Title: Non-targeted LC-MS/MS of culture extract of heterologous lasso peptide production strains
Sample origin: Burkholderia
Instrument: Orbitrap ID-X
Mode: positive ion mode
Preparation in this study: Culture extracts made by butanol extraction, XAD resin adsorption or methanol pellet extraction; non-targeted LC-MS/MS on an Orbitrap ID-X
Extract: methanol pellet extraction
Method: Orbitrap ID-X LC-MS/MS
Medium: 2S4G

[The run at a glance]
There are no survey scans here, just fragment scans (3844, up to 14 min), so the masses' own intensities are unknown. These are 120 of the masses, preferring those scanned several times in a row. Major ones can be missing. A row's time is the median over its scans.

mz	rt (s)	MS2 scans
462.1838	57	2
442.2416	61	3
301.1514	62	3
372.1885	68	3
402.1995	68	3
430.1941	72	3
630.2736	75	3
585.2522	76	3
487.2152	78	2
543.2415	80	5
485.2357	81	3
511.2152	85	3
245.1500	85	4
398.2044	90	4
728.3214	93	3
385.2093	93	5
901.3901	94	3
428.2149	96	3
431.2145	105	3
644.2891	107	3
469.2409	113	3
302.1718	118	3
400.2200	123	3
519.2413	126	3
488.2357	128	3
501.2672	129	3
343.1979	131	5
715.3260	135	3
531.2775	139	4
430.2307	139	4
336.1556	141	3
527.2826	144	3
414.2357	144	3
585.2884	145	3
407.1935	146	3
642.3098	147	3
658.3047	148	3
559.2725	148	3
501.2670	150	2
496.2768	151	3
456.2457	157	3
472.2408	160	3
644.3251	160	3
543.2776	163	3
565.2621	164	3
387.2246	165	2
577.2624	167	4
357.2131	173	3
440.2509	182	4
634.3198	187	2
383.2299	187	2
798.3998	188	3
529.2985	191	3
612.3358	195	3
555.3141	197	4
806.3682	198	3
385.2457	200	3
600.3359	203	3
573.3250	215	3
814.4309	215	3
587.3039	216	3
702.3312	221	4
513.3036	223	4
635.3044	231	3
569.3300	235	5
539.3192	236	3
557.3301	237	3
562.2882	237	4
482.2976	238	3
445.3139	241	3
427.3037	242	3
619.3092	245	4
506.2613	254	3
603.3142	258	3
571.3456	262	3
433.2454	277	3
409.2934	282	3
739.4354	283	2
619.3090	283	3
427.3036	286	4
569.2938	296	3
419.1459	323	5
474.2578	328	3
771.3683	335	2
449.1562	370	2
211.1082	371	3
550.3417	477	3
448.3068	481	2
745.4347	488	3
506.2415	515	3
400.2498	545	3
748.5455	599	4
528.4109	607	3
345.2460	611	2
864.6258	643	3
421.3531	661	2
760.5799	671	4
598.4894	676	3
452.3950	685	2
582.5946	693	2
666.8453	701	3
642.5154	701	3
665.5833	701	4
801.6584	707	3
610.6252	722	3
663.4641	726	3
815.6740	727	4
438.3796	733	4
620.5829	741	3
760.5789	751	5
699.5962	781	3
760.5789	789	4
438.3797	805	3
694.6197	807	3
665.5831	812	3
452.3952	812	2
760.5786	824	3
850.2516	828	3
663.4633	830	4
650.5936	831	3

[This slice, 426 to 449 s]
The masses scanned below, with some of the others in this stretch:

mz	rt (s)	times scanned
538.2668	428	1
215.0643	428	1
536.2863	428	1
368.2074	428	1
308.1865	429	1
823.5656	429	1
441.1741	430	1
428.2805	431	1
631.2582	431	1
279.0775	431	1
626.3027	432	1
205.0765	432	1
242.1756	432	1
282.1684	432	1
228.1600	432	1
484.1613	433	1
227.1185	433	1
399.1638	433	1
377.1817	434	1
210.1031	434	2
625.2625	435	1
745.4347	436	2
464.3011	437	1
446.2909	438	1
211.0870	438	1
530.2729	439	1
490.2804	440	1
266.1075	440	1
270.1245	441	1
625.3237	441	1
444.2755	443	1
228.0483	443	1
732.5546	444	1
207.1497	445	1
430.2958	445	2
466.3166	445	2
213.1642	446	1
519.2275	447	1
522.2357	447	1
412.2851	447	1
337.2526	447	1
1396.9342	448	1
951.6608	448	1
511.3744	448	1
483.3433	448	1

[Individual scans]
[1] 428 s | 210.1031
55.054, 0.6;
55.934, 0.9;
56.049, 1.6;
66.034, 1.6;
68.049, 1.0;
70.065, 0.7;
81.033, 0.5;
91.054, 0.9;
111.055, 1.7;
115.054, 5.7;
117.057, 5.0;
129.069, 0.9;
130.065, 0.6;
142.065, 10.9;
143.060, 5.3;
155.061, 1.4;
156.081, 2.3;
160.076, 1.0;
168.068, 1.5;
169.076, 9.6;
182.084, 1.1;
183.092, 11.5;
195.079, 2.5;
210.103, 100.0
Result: The ion is C13H12N3+. Estimated probability 1.00.

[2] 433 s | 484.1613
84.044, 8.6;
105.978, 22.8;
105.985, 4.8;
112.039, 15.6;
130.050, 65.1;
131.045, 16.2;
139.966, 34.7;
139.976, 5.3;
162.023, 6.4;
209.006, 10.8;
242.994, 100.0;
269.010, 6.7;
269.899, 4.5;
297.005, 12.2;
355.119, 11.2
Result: Precursor loses C5H7NO3 to 355.119. By mass alone: 130.050 C5H8NO3+, 112.039 C5H6NO2+, 84.044 C4H6NO+.

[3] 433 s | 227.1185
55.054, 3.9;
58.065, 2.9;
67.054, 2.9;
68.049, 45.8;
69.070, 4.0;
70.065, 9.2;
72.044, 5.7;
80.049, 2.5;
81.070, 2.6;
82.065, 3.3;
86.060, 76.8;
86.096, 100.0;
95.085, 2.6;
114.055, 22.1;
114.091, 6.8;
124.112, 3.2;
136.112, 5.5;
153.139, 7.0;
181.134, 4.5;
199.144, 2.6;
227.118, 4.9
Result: Best ion formula, uncertain: C14H15N2O+. Estimated probability 0.68.

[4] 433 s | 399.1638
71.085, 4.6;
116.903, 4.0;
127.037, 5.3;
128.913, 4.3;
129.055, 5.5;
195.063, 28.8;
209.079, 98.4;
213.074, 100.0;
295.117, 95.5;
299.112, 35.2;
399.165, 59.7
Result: Ion C17H28NaO9+, likely [M+Na]+ of C17H28O9; structure open. Estimated probability 0.99.
Candidates for C17H28O9 [M+Na]+, with the chance of each: COC(=O)CC(C)OC(=O)CC(C)OC(=O)CC(C)OC(=O)CC(C)O (in silico): 0.20; something else: 0.80

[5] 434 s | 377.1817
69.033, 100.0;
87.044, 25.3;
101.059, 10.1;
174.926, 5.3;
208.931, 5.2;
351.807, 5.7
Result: Elutes with scan 4, and together they fit one molecule, C17H28O9, as [M+Na]+ there and [M+H]+ here. The ion is then C17H29O9+.
Candidates for C17H28O9 [M+H]+, with the chance of each: COC(=O)CC(C)OC(=O)CC(C)OC(=O)CC(C)OC(=O)CC(C)O (in silico): 0.15; COC(C)CC(=O)OC(C)CC(=O)OC(C)CC(=O)OC(C)CC(=O)O (in silico): 0.03; something else: 0.82

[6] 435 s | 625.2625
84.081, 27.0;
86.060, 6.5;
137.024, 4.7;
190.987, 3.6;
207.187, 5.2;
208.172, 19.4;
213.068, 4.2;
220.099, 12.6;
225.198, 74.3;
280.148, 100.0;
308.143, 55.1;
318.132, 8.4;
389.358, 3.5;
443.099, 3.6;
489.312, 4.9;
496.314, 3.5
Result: By mass alone: 86.060 C4H8NO+, 84.081 C5H10N+. Possible markers: 84.081 (lysine or pipecolate immonium).

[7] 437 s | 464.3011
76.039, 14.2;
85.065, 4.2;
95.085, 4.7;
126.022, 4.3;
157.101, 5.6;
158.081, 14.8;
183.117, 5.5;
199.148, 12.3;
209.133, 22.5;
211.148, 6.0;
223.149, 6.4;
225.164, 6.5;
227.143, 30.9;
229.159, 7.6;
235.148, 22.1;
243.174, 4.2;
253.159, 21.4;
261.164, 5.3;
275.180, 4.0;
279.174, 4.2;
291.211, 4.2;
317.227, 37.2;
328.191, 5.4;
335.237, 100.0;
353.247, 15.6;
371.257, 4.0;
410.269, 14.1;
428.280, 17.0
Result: Precursor loses 2 H2O to 428.280, 3 H2O to 410.269. [M+H]+ of C26H41NO6; a weak lead is 7-oxo-glycodeoxycholate, CC(CCC(=O)NCC(=O)O)C1CCC2C3C(=O)CC4CC(O)CCC4(C)C3CC(O)C12C or something close to it. Estimated probability 0.52. Class: Steroids and steroid derivatives.
Candidates for C26H41NO6 [M+H]+, with the chance of each: 7-oxo-glycodeoxycholate, CC(CCC(=O)NCC(=O)O)C1CCC2C3C(=O)CC4CC(O)CCC4(C)C3CC(O)C12C: 0.34; something else: 0.66

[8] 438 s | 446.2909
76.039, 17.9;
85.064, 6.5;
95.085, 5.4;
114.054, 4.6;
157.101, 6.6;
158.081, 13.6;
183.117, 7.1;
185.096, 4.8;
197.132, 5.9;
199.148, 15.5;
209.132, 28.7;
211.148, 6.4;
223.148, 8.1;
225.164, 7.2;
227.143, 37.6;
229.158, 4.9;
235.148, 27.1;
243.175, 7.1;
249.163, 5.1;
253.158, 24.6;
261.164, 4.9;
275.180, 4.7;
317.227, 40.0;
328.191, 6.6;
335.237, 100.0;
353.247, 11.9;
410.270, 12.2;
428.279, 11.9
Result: Appears at about the same time as scan 7, and the two masses fit one molecule, C26H41NO6, as [M+H]+ there and [M+H-H2O]+ here. Precursor loses H2O to 428.279, 2 H2O to 410.270. [M+H-H2O]+ of C26H41NO6; a weak lead is 7-oxo-glycodeoxycholate, CC(CCC(=O)NCC(=O)O)C1CCC2C3C(=O)CC4CC(O)CCC4(C)C3CC(O)C12C or something close to it. Estimated probability 0.52.
Candidates for C26H41NO6 [M+H-H2O]+, with the chance of each: 7-oxo-glycodeoxycholate, CC(CCC(=O)NCC(=O)O)C1CCC2C3C(=O)CC4CC(O)CCC4(C)C3CC(O)C12C: 0.43; something else: 0.57

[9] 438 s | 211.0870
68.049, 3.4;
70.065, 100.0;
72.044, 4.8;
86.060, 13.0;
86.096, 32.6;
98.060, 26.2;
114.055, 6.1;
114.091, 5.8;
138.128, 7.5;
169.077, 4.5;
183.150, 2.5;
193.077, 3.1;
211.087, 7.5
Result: Ion C13H11N2O+, likely [M+H]+ of C13H10N2O; structure open.

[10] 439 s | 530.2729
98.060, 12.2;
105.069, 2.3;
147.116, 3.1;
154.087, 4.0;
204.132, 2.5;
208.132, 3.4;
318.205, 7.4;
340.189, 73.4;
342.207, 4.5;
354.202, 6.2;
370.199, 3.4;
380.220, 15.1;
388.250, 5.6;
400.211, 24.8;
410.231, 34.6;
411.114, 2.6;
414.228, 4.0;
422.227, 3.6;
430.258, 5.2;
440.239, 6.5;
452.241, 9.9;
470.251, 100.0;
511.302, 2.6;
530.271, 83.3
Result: C27H41NO8, [M+Na]+, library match (level 2). SMILES O(C(C)=O)C(C)C=CC(=O)NC1CC(C)C(CC=C(C)C=CC2OC(C)(O)CC3(CO3)C2O)OC1C. Belongs to Lipids and lipid-like molecules / Fatty Acyls.

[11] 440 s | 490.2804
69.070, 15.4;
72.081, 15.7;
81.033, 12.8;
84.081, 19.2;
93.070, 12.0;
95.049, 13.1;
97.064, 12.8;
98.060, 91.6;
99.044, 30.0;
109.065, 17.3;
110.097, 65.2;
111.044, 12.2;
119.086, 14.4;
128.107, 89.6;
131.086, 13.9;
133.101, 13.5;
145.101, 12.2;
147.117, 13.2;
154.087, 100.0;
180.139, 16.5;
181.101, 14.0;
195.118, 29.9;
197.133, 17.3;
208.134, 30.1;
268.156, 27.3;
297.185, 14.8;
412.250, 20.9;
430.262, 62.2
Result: The ion is C27H40NO7+. Estimated probability 1.00.

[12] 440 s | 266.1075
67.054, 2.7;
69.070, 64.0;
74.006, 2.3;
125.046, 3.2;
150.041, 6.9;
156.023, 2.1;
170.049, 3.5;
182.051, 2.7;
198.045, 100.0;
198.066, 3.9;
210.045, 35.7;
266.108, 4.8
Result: Ion C11H16N5OS+, likely [M+H]+ of C11H15N5OS; structure open. Estimated probability 0.96. Class: Imidazopyrimidines.
Candidates for C11H15N5OS [M+H]+, with the chance of each: CSc1nc(NCC=C(C)C)c2[nH]c(=O)[nH]c2n1 (in silico): 0.14; something else: 0.86

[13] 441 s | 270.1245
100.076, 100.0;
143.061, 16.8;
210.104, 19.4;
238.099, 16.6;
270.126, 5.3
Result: Precursor loses CH4O to 238.099, C2H4O2 to 210.104. Ion C15H16N3O2+, likely [M+H]+ of C15H15N3O2; structure open. Estimated probability 0.76.

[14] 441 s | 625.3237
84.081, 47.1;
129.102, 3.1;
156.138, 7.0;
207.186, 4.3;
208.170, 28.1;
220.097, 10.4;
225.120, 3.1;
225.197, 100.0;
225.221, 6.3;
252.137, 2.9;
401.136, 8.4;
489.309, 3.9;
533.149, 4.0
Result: Best ion formula, uncertain: C33H45N4O8+. Estimated probability 0.53.

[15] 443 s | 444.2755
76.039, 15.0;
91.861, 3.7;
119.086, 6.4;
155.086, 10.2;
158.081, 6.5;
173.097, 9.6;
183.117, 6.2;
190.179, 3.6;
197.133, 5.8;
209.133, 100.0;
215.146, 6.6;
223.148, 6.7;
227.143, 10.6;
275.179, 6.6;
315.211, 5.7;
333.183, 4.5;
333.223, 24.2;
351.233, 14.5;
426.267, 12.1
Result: The ion is C26H38NO5+. Estimated probability 1.00. Class: Steroids and steroid derivatives.

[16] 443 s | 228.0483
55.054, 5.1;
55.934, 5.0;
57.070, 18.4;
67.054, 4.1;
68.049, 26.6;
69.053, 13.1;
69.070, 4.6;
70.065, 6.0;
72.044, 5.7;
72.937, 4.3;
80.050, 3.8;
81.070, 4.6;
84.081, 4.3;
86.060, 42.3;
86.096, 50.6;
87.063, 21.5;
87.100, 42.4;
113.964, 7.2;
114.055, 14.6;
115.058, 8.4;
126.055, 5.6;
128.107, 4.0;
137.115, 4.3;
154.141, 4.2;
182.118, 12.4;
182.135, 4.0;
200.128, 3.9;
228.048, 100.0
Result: By mass alone: 114.055 C5H8NO2+, 86.060 C4H8NO+, 72.044 C3H6NO+, 70.065 C4H8N+, 68.049 C4H6N+.

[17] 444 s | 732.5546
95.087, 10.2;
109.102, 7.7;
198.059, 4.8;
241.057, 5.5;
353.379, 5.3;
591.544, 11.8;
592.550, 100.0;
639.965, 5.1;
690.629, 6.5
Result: The ion is C40H79NO8P+.

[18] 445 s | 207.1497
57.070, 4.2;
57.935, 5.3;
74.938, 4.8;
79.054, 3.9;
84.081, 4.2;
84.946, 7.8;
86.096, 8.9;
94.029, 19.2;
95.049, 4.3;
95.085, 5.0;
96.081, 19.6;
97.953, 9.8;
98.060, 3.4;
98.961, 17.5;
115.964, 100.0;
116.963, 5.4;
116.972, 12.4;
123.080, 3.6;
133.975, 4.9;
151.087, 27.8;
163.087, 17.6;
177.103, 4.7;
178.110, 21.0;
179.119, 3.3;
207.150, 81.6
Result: Precursor loses C4H8 to 151.087. Ion C12H19N2O+, likely [M+H]+ of C12H18N2O; structure open.

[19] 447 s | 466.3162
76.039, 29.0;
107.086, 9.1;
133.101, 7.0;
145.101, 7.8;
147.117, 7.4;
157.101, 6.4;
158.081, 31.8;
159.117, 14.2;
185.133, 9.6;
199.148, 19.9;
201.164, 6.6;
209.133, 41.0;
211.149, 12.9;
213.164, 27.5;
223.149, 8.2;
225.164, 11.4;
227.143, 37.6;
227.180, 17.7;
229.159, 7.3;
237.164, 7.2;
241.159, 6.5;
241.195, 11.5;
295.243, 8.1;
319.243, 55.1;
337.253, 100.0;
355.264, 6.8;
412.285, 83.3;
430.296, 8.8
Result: glycocholic acid, C26H43NO6, [M+H]+, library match (level 2). SMILES CC(CCC(O)=NCC(=O)O)C1CCC2C3C(O)CC4CC(O)CCC4(C)C3CC(O)C12C

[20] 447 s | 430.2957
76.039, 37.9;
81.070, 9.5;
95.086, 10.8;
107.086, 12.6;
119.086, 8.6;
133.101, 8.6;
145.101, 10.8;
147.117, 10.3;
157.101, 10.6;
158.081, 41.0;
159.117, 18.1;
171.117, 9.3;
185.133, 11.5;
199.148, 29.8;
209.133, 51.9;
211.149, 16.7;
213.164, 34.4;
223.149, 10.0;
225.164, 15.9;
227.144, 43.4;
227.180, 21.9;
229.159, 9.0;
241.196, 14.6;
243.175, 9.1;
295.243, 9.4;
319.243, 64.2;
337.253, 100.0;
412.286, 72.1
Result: Comes out with scan 19, and together they fit one molecule, C26H43NO6, as [M+H]+ there and [M+H-2H2O]+ here. That would make the ion C26H40NO4+.

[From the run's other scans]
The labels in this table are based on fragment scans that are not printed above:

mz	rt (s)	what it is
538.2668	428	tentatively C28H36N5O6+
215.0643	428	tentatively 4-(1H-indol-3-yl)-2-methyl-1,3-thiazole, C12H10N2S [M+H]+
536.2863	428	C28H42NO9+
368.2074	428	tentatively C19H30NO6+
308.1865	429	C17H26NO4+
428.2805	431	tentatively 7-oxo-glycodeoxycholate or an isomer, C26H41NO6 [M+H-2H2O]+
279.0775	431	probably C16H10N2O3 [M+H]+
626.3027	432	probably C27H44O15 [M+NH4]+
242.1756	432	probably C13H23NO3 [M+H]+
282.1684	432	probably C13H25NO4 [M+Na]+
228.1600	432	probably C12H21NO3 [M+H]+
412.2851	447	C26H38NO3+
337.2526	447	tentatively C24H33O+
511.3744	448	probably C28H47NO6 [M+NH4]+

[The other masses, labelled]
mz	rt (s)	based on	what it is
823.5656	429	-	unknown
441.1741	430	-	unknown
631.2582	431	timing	probably [M+Na]+ of the molecule that gives 626.3027 (C27H44O15)
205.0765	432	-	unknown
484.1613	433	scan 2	unknown
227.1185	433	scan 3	tentatively C14H15N2O+
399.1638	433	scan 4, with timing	probably [M+Na]+ of the molecule that gives 377.1817 (C17H28O9)
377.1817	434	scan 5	probably C17H28O9 [M+H]+
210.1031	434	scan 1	C13H12N3+
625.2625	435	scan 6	unknown
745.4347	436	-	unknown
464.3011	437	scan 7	tentatively 7-oxo-glycodeoxycholate or an isomer, C26H41NO6 [M+H]+
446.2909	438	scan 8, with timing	probably [M+H-H2O]+ of the molecule that gives 464.3011 (tentatively 7-oxo-glycodeoxycholate or an isomer)
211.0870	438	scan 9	probably C13H10N2O [M+H]+
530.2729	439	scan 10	putatively CC(=O)OC(C)C=CC(=O)NC1CC(C)C(CC=C(C)C=CC2OC(C)(O)CC3(CO3)C2O)OC1C, C27H41NO8 [M+Na]+
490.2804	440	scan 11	C27H40NO7+
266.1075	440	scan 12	probably C11H15N5OS [M+H]+
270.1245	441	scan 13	probably C15H15N3O2 [M+H]+
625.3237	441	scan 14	tentatively C33H45N4O8+
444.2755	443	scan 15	C26H38NO5+
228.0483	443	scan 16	unknown
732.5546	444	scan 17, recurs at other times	probably C40H79NO8P+ (perhaps background, or a peak's tail)
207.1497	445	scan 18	probably C12H18N2O [M+H]+
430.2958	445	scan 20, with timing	probably [M+H-2H2O]+ of the molecule that gives 466.3166 (putatively glycocholic acid)
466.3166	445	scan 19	putatively glycocholic acid, C26H43NO6 [M+H]+
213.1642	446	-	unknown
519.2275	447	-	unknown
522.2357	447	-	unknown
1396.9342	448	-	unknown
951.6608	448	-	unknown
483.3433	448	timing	probably [M+NH4]+ of the molecule that gives 466.3166 (putatively glycocholic acid)

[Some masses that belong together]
- At 432 s, 2 masses probably come from one molecule, C27H44O15: 626.3027 [M+NH4]+ and 631.2582 [M+Na]+.
- At 434 s, 2 masses probably come from one molecule, C17H28O9: 377.1817 [M+H]+ and 399.1638 [M+Na]+.
- At 437 s, 2 masses probably come from one molecule, tentatively 7-oxo-glycodeoxycholate or an isomer (C26H41NO6): 464.3011 [M+H]+ and 446.2909 [M+H-H2O]+.
- At 445 s, 3 masses probably come from one molecule, putatively glycocholic acid (C26H43NO6): 466.3166 [M+H]+, 483.3433 [M+NH4]+ and 430.2958 [M+H-2H2O]+.